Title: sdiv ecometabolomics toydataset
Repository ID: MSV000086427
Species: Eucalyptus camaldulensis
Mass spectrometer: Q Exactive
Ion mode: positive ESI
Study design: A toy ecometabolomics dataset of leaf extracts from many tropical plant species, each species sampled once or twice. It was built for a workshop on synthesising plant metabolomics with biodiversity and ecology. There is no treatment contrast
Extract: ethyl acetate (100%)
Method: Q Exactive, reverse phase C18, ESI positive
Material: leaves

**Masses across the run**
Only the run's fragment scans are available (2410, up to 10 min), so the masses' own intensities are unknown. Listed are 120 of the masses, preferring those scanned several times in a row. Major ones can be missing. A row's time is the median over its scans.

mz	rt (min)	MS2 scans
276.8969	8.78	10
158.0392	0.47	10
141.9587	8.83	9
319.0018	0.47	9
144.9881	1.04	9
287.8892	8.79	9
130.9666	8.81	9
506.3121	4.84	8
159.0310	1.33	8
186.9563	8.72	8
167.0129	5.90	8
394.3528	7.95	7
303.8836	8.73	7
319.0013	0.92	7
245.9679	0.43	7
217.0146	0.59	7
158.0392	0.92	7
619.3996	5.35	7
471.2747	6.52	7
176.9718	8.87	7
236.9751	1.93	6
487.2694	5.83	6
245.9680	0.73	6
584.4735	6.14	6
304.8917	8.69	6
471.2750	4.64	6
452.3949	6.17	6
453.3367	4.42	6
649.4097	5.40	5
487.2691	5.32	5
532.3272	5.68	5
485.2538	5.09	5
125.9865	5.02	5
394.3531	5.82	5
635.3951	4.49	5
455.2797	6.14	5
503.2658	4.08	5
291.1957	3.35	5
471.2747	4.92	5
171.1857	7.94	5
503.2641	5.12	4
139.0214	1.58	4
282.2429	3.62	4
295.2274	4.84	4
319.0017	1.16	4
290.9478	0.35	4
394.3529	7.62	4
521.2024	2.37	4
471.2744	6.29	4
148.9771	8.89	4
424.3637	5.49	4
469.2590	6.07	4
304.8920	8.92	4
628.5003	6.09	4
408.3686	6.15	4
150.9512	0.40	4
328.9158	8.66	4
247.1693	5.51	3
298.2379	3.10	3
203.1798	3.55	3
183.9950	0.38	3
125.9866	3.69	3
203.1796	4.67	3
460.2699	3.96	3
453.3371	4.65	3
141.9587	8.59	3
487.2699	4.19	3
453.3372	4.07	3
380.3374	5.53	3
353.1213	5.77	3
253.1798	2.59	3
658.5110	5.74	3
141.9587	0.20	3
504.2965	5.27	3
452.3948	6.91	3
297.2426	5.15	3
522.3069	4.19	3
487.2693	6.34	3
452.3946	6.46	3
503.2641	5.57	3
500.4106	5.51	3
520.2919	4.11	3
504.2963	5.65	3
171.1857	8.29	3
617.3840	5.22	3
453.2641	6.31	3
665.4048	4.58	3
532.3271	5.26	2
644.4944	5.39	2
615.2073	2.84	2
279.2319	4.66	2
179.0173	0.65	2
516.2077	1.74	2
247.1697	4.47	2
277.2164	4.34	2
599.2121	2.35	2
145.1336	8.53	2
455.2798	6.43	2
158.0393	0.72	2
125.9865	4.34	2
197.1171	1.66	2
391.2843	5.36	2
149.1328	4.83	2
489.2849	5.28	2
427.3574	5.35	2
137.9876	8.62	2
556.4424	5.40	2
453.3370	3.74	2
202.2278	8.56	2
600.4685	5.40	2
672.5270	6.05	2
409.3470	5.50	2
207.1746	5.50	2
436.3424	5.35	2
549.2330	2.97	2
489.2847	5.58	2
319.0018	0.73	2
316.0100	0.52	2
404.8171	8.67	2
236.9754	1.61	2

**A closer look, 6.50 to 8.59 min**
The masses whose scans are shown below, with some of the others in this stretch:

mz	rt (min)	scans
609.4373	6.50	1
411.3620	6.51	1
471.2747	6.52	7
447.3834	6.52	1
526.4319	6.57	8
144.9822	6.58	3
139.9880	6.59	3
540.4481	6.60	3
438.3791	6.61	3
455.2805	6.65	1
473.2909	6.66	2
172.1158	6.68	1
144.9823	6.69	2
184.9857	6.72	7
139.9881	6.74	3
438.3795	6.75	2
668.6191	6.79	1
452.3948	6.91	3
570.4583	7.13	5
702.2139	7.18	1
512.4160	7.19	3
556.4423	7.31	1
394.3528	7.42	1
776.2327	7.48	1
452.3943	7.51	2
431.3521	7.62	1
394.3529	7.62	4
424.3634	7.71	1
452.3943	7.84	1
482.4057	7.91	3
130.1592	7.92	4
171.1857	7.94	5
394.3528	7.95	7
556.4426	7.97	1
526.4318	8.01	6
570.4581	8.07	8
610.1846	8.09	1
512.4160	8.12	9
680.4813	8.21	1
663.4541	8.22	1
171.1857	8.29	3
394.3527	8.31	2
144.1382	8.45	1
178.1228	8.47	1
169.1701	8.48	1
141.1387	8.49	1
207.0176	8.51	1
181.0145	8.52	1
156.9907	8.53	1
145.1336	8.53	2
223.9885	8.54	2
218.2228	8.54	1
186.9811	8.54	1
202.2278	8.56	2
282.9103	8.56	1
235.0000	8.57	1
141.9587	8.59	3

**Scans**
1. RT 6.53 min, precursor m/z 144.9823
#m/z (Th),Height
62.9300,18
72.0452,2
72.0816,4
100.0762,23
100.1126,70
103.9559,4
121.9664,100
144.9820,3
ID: No confident match or formula.

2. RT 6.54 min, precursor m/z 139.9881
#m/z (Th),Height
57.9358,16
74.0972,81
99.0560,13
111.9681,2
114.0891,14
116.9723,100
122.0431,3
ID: Reads as inorganic or metal-containing ion. A better scan would help confirm this. Confidence 0.78.

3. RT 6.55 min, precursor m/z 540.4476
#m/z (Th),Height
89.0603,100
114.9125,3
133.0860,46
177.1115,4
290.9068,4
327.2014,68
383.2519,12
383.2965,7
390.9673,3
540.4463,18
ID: [M+NH4]+ of C28H58O8; a weak lead is CCCCCCCCCCCCCCOCCOCCOCCOCCOCCOCCOCCO or something close to it. Confidence 0.60. Likely class: Organooxygen compounds.
Fragment ions: m/z 327.2014 C14H31O8+; m/z 540.4463 C28H62NO8+ (precursor)

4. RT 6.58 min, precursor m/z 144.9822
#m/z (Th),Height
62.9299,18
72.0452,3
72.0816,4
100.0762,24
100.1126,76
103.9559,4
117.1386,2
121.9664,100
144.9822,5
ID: Reads as inorganic or metal-containing ion. A better scan would help confirm this. Confidence 0.78.

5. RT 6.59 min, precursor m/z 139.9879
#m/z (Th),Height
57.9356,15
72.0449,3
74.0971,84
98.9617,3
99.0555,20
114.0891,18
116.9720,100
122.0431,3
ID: Not annotated.

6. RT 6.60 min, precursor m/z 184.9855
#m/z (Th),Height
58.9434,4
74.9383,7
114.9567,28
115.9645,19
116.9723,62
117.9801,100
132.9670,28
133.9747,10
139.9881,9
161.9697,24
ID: Reads as inorganic or metal-containing ion. Confidence 0.80.

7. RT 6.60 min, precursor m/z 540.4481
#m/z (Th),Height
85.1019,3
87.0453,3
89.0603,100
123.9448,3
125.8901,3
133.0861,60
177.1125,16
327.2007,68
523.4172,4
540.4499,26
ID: [M+NH4]+ of C28H58O8; a weak lead is CCCCCCCCCCCCCCOCCOCCOCCOCCOCCOCCOCCO or something close to it. Confidence 0.61. Likely class: Organooxygen compounds.
Fragment ions: m/z 327.2007 C14H31O8+; m/z 540.4499 C28H62NO8+ (precursor)

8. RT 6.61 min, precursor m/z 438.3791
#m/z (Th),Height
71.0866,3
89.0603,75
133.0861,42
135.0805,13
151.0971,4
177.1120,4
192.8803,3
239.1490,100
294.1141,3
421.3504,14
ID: C23H52NO6+; most likely C23H48O6 as [M+NH4]+. No structure assigned. Confidence 0.87. Likely class: Organooxygen compounds.
Fragment ions: m/z 135.0805 C9H11O+; m/z 151.0971 C6H15O4+; m/z 239.1490 C10H23O6+
Candidates for C23H48O6 [M+NH4]+, with the chance of each: 2-[2-[2-[2-(2-tridecoxyethoxy)ethoxy]ethoxy]ethoxy]ethanol, CCCCCCCCCCCCCOCCOCCOCCOCCOCCO 0.20; CCCCCCCCCCCC(C)OCCOCCOCCOCCOCCO (in silico) 0.11; not listed 0.69

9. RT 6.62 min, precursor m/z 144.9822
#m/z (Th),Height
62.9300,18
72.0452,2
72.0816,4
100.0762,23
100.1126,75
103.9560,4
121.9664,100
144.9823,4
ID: Reads as inorganic or metal-containing ion. A better scan would help confirm this. Confidence 0.78.

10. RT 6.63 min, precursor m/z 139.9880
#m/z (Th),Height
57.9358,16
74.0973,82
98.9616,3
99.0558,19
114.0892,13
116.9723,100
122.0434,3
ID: No confident match or formula.

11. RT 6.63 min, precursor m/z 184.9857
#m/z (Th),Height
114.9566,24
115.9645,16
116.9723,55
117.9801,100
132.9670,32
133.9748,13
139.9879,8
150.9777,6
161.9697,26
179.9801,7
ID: Reads as inorganic or metal-containing ion. Confidence 0.80.

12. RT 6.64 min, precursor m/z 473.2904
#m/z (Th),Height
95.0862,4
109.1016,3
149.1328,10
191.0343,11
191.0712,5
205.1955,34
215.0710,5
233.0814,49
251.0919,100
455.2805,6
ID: The ion is C28H41O6+. Confidence 0.99. Likely class: Prenol lipids.
Fragment ions: m/z 149.1328 C11H17+; m/z 191.0343 C10H7O4+; m/z 191.0712 C11H11O3+; m/z 205.1955 C15H25+; m/z 215.0710 C13H11O3+; m/z 233.0814 C13H13O4+; m/z 251.0919 C13H15O5+; m/z 455.2805 C28H39O5+

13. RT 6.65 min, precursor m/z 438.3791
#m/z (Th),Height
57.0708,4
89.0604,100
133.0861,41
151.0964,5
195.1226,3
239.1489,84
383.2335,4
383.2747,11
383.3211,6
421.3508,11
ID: C23H52NO6+; most likely C23H48O6 as [M+NH4]+. No structure assigned. Confidence 0.87. Likely class: Organooxygen compounds.
Fragment ions: m/z 151.0964 C6H15O4+; m/z 239.1489 C10H23O6+
Candidates for C23H48O6 [M+NH4]+, with the chance of each: 2-[2-[2-[2-(2-tridecoxyethoxy)ethoxy]ethoxy]ethoxy]ethanol, CCCCCCCCCCCCCOCCOCCOCCOCCOCCO 0.20; CCCCCCCCCCCC(C)OCCOCCOCCOCCOCCO (in silico) 0.11; not listed 0.69

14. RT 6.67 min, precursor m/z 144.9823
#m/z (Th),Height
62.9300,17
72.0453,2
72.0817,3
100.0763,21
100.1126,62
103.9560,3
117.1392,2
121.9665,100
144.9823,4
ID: Reads as inorganic or metal-containing ion. A better scan would help confirm this. Confidence 0.78.

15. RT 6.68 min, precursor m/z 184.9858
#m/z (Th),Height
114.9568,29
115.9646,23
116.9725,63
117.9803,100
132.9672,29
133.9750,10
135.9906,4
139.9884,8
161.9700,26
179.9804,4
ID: Reads as inorganic or metal-containing ion. Confidence 0.80.

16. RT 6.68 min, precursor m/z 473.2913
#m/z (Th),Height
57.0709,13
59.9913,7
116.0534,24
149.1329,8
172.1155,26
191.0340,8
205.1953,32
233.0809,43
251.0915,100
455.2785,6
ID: C28H41O6+; most likely C28H40O6 as [M+H]+. No structure assigned. Confidence 0.70. Likely class: Prenol lipids.
Fragment ions: m/z 57.0709 C4H9+; m/z 149.1329 C11H17+; m/z 191.0340 C10H7O4+; m/z 205.1953 C15H25+; m/z 233.0809 C13H13O4+; m/z 251.0915 C13H15O5+; m/z 455.2785 C28H39O5+
Candidates for C28H40O6 [M+H]+, with the chance of each: CC(C)CC(=O)c1c(O)c(C=O)c(O)c(CC2(C)CCC3C2C2C(CCC3(C)O)C2(C)C)c1O 0.08; CC(C)CC(=O)c1c(O)c(C=O)c(O)c(CC2(C)CCC3C2=CC(C(C)(C)O)CCC3C)c1O 0.06; CC(C)CC(=O)c1c(O)c(C=O)c(O)c(CC2CCC(C)(O)C3C4C(CCC23C)C4(C)C)c1O 0.03; not listed 0.83

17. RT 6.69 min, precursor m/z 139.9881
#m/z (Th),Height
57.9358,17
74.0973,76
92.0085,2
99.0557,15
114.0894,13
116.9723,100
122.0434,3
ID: No confident match or formula.

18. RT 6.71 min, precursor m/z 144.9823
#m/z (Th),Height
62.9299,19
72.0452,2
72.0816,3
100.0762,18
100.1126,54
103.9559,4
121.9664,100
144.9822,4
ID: Reads as inorganic or metal-containing ion. A better scan would help confirm this. Confidence 0.78.

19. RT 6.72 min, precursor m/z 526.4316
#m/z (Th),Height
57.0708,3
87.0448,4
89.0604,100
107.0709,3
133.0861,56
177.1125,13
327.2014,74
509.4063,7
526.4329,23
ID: C27H60NO8+; most likely C27H56O8 as [M+NH4]+. No structure assigned. Confidence 0.99. Likely class: Organooxygen compounds.
Fragment ions: m/z 327.2014 C14H31O8+; m/z 509.4063 C27H57O8+; m/z 526.4329 C27H60NO8+ (precursor)
Candidates for C27H56O8 [M+NH4]+, with the chance of each: CCCCCCCCCCCCCOCCOCCOCCOCCOCCOCCOCCO 0.19; CCCCCCCCCCCC(C)OCCOCCOCCOCCOCCOCCOCCO (in silico) 0.10; not listed 0.71

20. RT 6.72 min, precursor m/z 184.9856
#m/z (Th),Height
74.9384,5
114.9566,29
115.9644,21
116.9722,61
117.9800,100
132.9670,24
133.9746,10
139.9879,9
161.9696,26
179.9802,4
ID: Reads as inorganic or metal-containing ion. Confidence 0.80.

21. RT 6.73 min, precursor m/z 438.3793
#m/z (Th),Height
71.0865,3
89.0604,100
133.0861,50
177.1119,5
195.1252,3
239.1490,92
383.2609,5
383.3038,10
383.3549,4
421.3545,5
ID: C23H52NO6+; most likely C23H48O6 as [M+NH4]+. No structure assigned. Confidence 0.88. Likely class: Organooxygen compounds.
Fragment ions: m/z 239.1490 C10H23O6+; m/z 421.3545 C23H49O6+
Candidates for C23H48O6 [M+NH4]+, with the chance of each: 2-[2-[2-[2-(2-tridecoxyethoxy)ethoxy]ethoxy]ethoxy]ethanol, CCCCCCCCCCCCCOCCOCCOCCOCCOCCO 0.20; CCCCCCCCCCCC(C)OCCOCCOCCOCCOCCO (in silico) 0.11; not listed 0.69

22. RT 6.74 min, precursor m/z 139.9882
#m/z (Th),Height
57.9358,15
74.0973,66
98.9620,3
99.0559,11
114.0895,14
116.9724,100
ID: Unassigned.

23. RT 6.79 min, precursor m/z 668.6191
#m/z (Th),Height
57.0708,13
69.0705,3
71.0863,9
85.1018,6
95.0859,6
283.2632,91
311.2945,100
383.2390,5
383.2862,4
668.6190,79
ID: Ion formula probably C41H82NO5+.
Fragment ions: m/z 57.0708 C4H9+; m/z 71.0863 C5H11+; m/z 85.1018 C6H13+; m/z 95.0859 C7H11+; m/z 283.2632 C18H35O2+; m/z 311.2945 C20H39O2+; m/z 668.6190 C41H82NO5+ (precursor)

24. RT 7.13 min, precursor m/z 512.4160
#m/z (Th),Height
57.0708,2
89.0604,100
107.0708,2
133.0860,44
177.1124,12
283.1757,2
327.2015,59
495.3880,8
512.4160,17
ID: C26H58NO8+; most likely C26H54O8 as [M+NH4]+. No structure assigned. Confidence 0.96. Likely class: Organooxygen compounds.
Fragment ions: m/z 89.0604 C4H9O2+; m/z 133.0860 C6H13O3+; m/z 177.1124 C8H17O4+; m/z 327.2015 C14H31O8+; m/z 495.3880 C26H55O8+; m/z 512.4160 C26H58NO8+ (precursor)

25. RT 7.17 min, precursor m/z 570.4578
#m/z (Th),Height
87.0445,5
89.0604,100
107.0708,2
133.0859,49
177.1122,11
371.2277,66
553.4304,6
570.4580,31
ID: C29H64NO9+; most likely C29H60O9 as [M+NH4]+. No structure assigned. Confidence 0.95. Likely class: Organooxygen compounds.
Fragment ions: m/z 87.0445 C4H7O2+; m/z 89.0604 C4H9O2+; m/z 133.0859 C6H13O3+; m/z 177.1122 C8H17O4+; m/z 371.2277 C16H35O9+; m/z 553.4304 C29H61O9+; m/z 570.4580 C29H64NO9+ (precursor)
Candidates for C29H60O9 [M+NH4]+, with the chance of each: CCCCCCCCCCCC(C)OCCOCCOCCOCCOCCOCCOCCOCCO 0.26; CCCCCCCCCCCCCOCCOCCOCCOCCOCCOCCOCCOCCO 0.14; CCCCCCCCCCC(CC)OCCOCCOCCOCCOCCOCCOCCOCCO (in silico) 0.04; CCCCCCC(CCCCCC)OCCOCCOCCOCCOCCOCCOCCOCCO (in silico) 0.03; not listed 0.53

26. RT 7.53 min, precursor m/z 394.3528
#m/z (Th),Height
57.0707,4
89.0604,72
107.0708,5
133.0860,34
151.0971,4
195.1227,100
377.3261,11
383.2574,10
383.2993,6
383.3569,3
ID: C21H48NO5+; most likely C21H44O5 as [M+NH4]+. No structure assigned. Confidence 0.95. Likely class: Organooxygen compounds.
Fragment ions: m/z 107.0708 C4H11O3+; m/z 195.1227 C8H19O5+; m/z 377.3261 C21H45O5+

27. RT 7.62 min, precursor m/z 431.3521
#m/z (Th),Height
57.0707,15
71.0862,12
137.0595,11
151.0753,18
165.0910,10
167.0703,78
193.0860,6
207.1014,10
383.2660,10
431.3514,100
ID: The ion is C28H47O3+. Confidence 0.99.
Fragment ions: m/z 57.0707 C4H9+; m/z 71.0862 C5H11+; m/z 137.0595 C8H9O2+; m/z 151.0753 C9H11O2+; m/z 165.0910 C10H13O2+; m/z 167.0703 C9H11O3+; m/z 193.0860 C11H13O3+; m/z 207.1014 C12H15O3+; m/z 431.3514 C28H47O3+ (precursor)

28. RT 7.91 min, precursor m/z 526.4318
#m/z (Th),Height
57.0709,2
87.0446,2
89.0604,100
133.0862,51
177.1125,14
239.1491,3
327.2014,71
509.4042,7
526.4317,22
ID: C27H60NO8+; most likely C27H56O8 as [M+NH4]+. No structure assigned. Confidence 0.98. Likely class: Organooxygen compounds.
Fragment ions: m/z 327.2014 C14H31O8+; m/z 509.4042 C27H57O8+; m/z 526.4317 C27H60NO8+ (precursor)
Candidates for C27H56O8 [M+NH4]+, with the chance of each: CCCCCCCCCCCCCOCCOCCOCCOCCOCCOCCOCCO 0.19; CCCCCCCCCCCC(C)OCCOCCOCCOCCOCCOCCOCCO (in silico) 0.10; not listed 0.71

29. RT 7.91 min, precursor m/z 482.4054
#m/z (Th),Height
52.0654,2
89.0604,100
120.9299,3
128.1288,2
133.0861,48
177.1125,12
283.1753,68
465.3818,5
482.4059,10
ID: C25H56NO7+; most likely C25H52O7 as [M+NH4]+. No structure assigned. Confidence 0.93. Likely class: Organooxygen compounds.
Fragment ions: m/z 283.1753 C12H27O7+; m/z 465.3818 C25H53O7+; m/z 482.4059 C25H56NO7+ (precursor)
Candidates for C25H52O7 [M+NH4]+, with the chance of each: CCCCCCCCCCCCCOCCOCCOCCOCCOCCOCCO 0.28; CCCCCCCCCCCC(C)OCCOCCOCCOCCOCCOCCO (in silico) 0.06; not listed 0.66

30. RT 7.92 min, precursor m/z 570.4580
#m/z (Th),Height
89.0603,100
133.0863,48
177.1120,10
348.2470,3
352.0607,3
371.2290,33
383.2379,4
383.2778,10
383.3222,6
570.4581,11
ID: C29H64NO9+; most likely C29H60O9 as [M+NH4]+. No structure assigned. Confidence 0.94. Likely class: Organooxygen compounds.
Fragment ions: m/z 89.0603 C4H9O2+; m/z 133.0863 C6H13O3+; m/z 177.1120 C8H17O4+; m/z 371.2290 C16H35O9+; m/z 570.4581 C29H64NO9+ (precursor)
Candidates for C29H60O9 [M+NH4]+, with the chance of each: CCCCCCCCCCCC(C)OCCOCCOCCOCCOCCOCCOCCOCCO 0.26; CCCCCCCCCCCCCOCCOCCOCCOCCOCCOCCOCCOCCO 0.14; CCCCCCCCCCC(CC)OCCOCCOCCOCCOCCOCCOCCOCCO (in silico) 0.04; CCCCCCC(CCCCCC)OCCOCCOCCOCCOCCOCCOCCOCCO (in silico) 0.03; not listed 0.53

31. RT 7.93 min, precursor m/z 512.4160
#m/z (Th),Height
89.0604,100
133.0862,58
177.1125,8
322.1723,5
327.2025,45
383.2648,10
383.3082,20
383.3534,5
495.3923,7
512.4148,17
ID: C26H58NO8+; most likely C26H54O8 as [M+NH4]+. No structure assigned. Confidence 0.94. Likely class: Organooxygen compounds.
Fragment ions: m/z 89.0604 C4H9O2+; m/z 133.0862 C6H13O3+; m/z 177.1125 C8H17O4+; m/z 327.2025 C14H31O8+; m/z 383.2648 C18H39O8+; m/z 383.3534 C24H47O3+; m/z 495.3923 C26H55O8+; m/z 512.4148 C26H58NO8+ (precursor)

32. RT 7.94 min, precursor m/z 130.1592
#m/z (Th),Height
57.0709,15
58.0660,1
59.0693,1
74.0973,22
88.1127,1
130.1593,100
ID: The ion is C8H20N+. Confidence 1.00. Likely class: Organonitrogen compounds.
Fragment ions: m/z 57.0709 C4H9+; m/z 74.0973 C4H12N+; m/z 130.1593 C8H20N+ (precursor)

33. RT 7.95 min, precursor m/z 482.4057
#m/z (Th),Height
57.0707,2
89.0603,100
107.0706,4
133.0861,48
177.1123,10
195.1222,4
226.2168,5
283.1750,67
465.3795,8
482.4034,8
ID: C25H56NO7+; most likely C25H52O7 as [M+NH4]+. No structure assigned. Confidence 0.92. Likely class: Organooxygen compounds.
Fragment ions: m/z 107.0706 C4H11O3+; m/z 195.1222 C8H19O5+; m/z 226.2168 C14H28NO+; m/z 283.1750 C12H27O7+; m/z 465.3795 C25H53O7+; m/z 482.4034 C25H56NO7+ (precursor)
Candidates for C25H52O7 [M+NH4]+, with the chance of each: CCCCCCCCCCCCCOCCOCCOCCOCCOCCOCCO 0.28; CCCCCCCCCCCC(C)OCCOCCOCCOCCOCCOCCO (in silico) 0.06; not listed 0.66

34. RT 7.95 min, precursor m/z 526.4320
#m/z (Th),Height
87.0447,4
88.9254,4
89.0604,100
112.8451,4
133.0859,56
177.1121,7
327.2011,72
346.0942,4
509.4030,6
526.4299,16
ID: C27H60NO8+; most likely C27H56O8 as [M+NH4]+. No structure assigned. Confidence 0.97. Likely class: Organooxygen compounds.
Fragment ions: m/z 327.2011 C14H31O8+; m/z 526.4299 C27H60NO8+ (precursor)
Candidates for C27H56O8 [M+NH4]+, with the chance of each: CCCCCCCCCCCCCOCCOCCOCCOCCOCCOCCOCCO 0.19; CCCCCCCCCCCC(C)OCCOCCOCCOCCOCCOCCOCCO (in silico) 0.10; not listed 0.71

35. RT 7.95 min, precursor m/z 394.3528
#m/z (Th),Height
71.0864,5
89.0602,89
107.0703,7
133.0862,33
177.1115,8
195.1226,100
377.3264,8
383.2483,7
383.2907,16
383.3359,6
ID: C21H48NO5+; most likely C21H44O5 as [M+NH4]+. No structure assigned. Confidence 0.96. Likely class: Organooxygen compounds.
Fragment ions: m/z 71.0864 C5H11+; m/z 107.0703 C4H11O3+; m/z 195.1226 C8H19O5+; m/z 377.3264 C21H45O5+
Candidates for C21H44O5 [M+NH4]+, with the chance of each: 2-[2-[2-(2-tridecoxyethoxy)ethoxy]ethoxy]ethanol, CCCCCCCCCCCCCOCCOCCOCCOCCO 0.13; 2-[2-[2-(2-tridecan-7-yloxyethoxy)ethoxy]ethoxy]ethanol, CCCCCCC(CCCCCC)OCCOCCOCCOCCO 0.06; CCCCCCCCCCCC(C)OCCOCCOCCOCCO (in silico) 0.04; not listed 0.77

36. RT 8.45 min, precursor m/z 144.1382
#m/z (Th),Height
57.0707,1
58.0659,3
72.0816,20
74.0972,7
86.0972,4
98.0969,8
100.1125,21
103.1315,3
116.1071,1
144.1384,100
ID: C8H18NO+; most likely C8H17NO as [M+H]+. No structure assigned. Confidence 0.92.
Fragment ions: m/z 57.0707 C4H9+; m/z 58.0659 C3H8N+; m/z 72.0816 C4H10N+; m/z 74.0972 C4H12N+; m/z 86.0972 C5H12N+; m/z 98.0969 C6H12N+; m/z 100.1125 C6H14N+; m/z 116.1071 C6H14NO+; m/z 144.1384 C8H18NO+ (precursor)
Candidates for C8H17NO [M+H]+, with the chance of each: 3-(diethylamino)butan-2-one, CCN(CC)C(C)C(C)=O 0.26; not listed 0.74

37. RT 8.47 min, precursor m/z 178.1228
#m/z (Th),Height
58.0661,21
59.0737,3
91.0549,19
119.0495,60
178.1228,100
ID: The ion is C11H16NO+. Confidence 1.00. Likely class: Benzene and substituted derivatives.
Fragment ions: m/z 58.0661 C3H8N+; m/z 91.0549 C7H7+; m/z 119.0495 C8H7O+; m/z 178.1228 C11H16NO+ (precursor)
Candidates for C11H16NO [M]+, with the chance of each: (3-formylphenyl)methyl-trimethylazanium, C[N+](C)(C)Cc1cccc(C=O)c1 0.34; (2-formylphenyl)methyl-trimethylazanium, C[N+](C)(C)Cc1ccccc1C=O 0.27; trimethyl(phenacyl)azanium, C[N+](C)(C)CC(=O)c1ccccc1 0.16; (4-formylphenyl)methyl-trimethylazanium, C[N+](C)(C)Cc1ccc(C=O)cc1 0.04; not listed 0.19

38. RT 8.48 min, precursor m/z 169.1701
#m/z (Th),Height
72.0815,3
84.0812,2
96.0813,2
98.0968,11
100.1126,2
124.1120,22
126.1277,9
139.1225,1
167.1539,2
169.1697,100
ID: C10H21N2+; most likely C10H20N2 as [M+H]+. No structure assigned. Confidence 0.89.
Fragment ions: m/z 72.0815 C4H10N+; m/z 84.0812 C5H10N+; m/z 96.0813 C6H10N+; m/z 98.0968 C6H12N+; m/z 100.1126 C6H14N+; m/z 124.1120 C8H14N+; m/z 126.1277 C8H16N+; m/z 139.1225 C8H15N2+; m/z 169.1697 C10H21N2+ (precursor)

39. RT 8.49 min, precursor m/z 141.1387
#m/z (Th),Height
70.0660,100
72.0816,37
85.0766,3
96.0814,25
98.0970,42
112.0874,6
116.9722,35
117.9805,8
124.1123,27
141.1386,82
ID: The ion is C8H17N2+. Confidence 0.99.
Fragment ions: m/z 70.0660 C4H8N+; m/z 72.0816 C4H10N+; m/z 96.0814 C6H10N+; m/z 98.0970 C6H12N+; m/z 124.1123 C8H14N+; m/z 141.1386 C8H17N2+ (precursor)

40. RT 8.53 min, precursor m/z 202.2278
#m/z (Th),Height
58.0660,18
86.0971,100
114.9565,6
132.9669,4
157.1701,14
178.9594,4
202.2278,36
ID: The ion is C11H28N3+. Confidence 1.00. Likely class: Organonitrogen compounds.
Fragment ions: m/z 58.0660 C3H8N+; m/z 86.0971 C5H12N+; m/z 157.1701 C9H21N2+; m/z 202.2278 C11H28N3+ (precursor)
Candidates for C11H27N3 [M+H]+, with the chance of each: 2,6,10-Trimethyl-2,6,10-triazaundecane, CN(C)CCCN(C)CCCN(C)C 0.37; not listed 0.63

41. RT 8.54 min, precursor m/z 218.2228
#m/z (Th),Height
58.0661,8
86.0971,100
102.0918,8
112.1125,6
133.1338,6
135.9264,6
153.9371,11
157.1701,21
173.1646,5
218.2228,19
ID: C11H28N3O+; most likely C11H27N3O as [M+H]+. No structure assigned. Confidence 0.90. Likely class: Organonitrogen compounds.
Fragment ions: m/z 58.0661 C3H8N+; m/z 86.0971 C5H12N+; m/z 102.0918 C5H12NO+; m/z 112.1125 C7H14N+; m/z 133.1338 C6H17N2O+; m/z 157.1701 C9H21N2+; m/z 173.1646 C9H21N2O+; m/z 218.2228 C11H28N3O+ (precursor)

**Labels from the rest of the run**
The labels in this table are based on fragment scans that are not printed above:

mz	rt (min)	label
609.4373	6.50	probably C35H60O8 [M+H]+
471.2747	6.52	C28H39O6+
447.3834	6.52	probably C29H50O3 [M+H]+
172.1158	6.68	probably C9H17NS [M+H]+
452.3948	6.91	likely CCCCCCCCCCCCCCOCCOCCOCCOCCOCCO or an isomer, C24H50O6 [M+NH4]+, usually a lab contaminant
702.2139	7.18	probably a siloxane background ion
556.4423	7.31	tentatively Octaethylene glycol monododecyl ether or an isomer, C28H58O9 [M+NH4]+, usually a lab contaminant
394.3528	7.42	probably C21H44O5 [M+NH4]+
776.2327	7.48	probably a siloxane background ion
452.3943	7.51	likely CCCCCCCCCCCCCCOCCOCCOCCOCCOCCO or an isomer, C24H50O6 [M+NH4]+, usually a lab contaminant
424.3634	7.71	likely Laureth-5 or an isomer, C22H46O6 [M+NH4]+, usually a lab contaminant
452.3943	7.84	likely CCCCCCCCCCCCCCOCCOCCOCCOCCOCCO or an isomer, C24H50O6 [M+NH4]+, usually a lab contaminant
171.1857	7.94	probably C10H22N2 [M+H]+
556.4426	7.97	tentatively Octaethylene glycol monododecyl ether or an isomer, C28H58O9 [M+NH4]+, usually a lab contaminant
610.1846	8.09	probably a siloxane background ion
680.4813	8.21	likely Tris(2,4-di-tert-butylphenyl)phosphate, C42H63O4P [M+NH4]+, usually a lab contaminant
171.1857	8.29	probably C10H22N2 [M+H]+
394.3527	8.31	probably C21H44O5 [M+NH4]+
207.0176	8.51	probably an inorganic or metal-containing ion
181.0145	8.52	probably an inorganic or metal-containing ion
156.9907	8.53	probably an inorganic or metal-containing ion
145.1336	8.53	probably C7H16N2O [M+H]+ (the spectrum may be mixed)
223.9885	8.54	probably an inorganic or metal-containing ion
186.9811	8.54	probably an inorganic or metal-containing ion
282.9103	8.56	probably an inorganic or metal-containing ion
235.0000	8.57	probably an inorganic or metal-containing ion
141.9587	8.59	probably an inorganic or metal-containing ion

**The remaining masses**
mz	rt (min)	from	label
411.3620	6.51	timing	probably [M+H-2H2O]+ of the molecule that gives 447.3834 (C29H50O3)
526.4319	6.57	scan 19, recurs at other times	probably C27H56O8 [M+NH4]+ (perhaps background, or a peak's tail)
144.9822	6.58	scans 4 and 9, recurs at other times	probably an inorganic or metal-containing ion (perhaps background, or a peak's tail)
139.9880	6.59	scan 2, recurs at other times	probably an inorganic or metal-containing ion (perhaps background, or a peak's tail)
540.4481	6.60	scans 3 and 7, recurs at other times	tentatively CCCCCCCCCCCCCCOCCOCCOCCOCCOCCOCCOCCO or an isomer, C28H58O8 [M+NH4]+, usually a lab contaminant (perhaps background, or a peak's tail)
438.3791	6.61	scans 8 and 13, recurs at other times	probably C23H48O6 [M+NH4]+ (perhaps background, or a peak's tail)
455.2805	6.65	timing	probably [M+H-H2O]+ of the molecule that gives 473.2909 (C28H40O6)
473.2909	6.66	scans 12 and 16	probably C28H40O6 [M+H]+
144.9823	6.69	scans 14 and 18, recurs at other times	probably an inorganic or metal-containing ion (perhaps background, or a peak's tail)
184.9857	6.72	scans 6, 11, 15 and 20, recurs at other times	probably an inorganic or metal-containing ion (perhaps background, or a peak's tail)
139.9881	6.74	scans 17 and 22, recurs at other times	no label (perhaps background, or a peak's tail)
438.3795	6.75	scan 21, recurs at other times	probably C23H48O6 [M+NH4]+ (perhaps background, or a peak's tail)
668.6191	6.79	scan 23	tentatively C41H82NO5+
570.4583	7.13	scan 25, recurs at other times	probably C29H60O9 [M+NH4]+ (perhaps background, or a peak's tail)
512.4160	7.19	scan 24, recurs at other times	probably C26H54O8 [M+NH4]+ (perhaps background, or a peak's tail)
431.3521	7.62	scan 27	C28H47O3+
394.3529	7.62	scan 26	probably C21H44O5 [M+NH4]+
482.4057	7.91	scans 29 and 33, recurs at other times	probably C25H52O7 [M+NH4]+ (perhaps background, or a peak's tail)
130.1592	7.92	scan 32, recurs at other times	C8H20N+ (perhaps background, or a peak's tail)
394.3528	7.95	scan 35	probably C21H44O5 [M+NH4]+
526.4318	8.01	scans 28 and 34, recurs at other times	probably C27H56O8 [M+NH4]+ (perhaps background, or a peak's tail)
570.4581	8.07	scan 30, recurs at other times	probably C29H60O9 [M+NH4]+ (perhaps background, or a peak's tail)
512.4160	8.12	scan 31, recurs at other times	probably C26H54O8 [M+NH4]+ (perhaps background, or a peak's tail)
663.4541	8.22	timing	probably [M+H]+ of the molecule that gives 680.4813 (likely Tris(2,4-di-tert-butylphenyl)phosphate), usually a lab contaminant
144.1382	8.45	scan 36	probably C8H17NO [M+H]+
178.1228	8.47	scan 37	C11H16NO+
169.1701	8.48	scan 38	probably C10H20N2 [M+H]+
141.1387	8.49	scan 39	C8H17N2+
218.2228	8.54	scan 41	probably C11H27N3O [M+H]+
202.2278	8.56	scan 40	C11H28N3+

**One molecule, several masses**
- At 6.52 min, 2 masses probably come from one molecule, C29H50O3: 447.3834 [M+H]+ and 411.3620 [M+H-2H2O]+.
- At 6.66 min, 2 masses probably come from one molecule, C28H40O6: 473.2909 [M+H]+ and 455.2805 [M+H-H2O]+.
- At 8.21 min, 2 masses probably come from one molecule, likely Tris(2,4-di-tert-butylphenyl)phosphate (C42H63O4P), usually a lab contaminant: 680.4813 [M+NH4]+ and 663.4541 [M+H]+.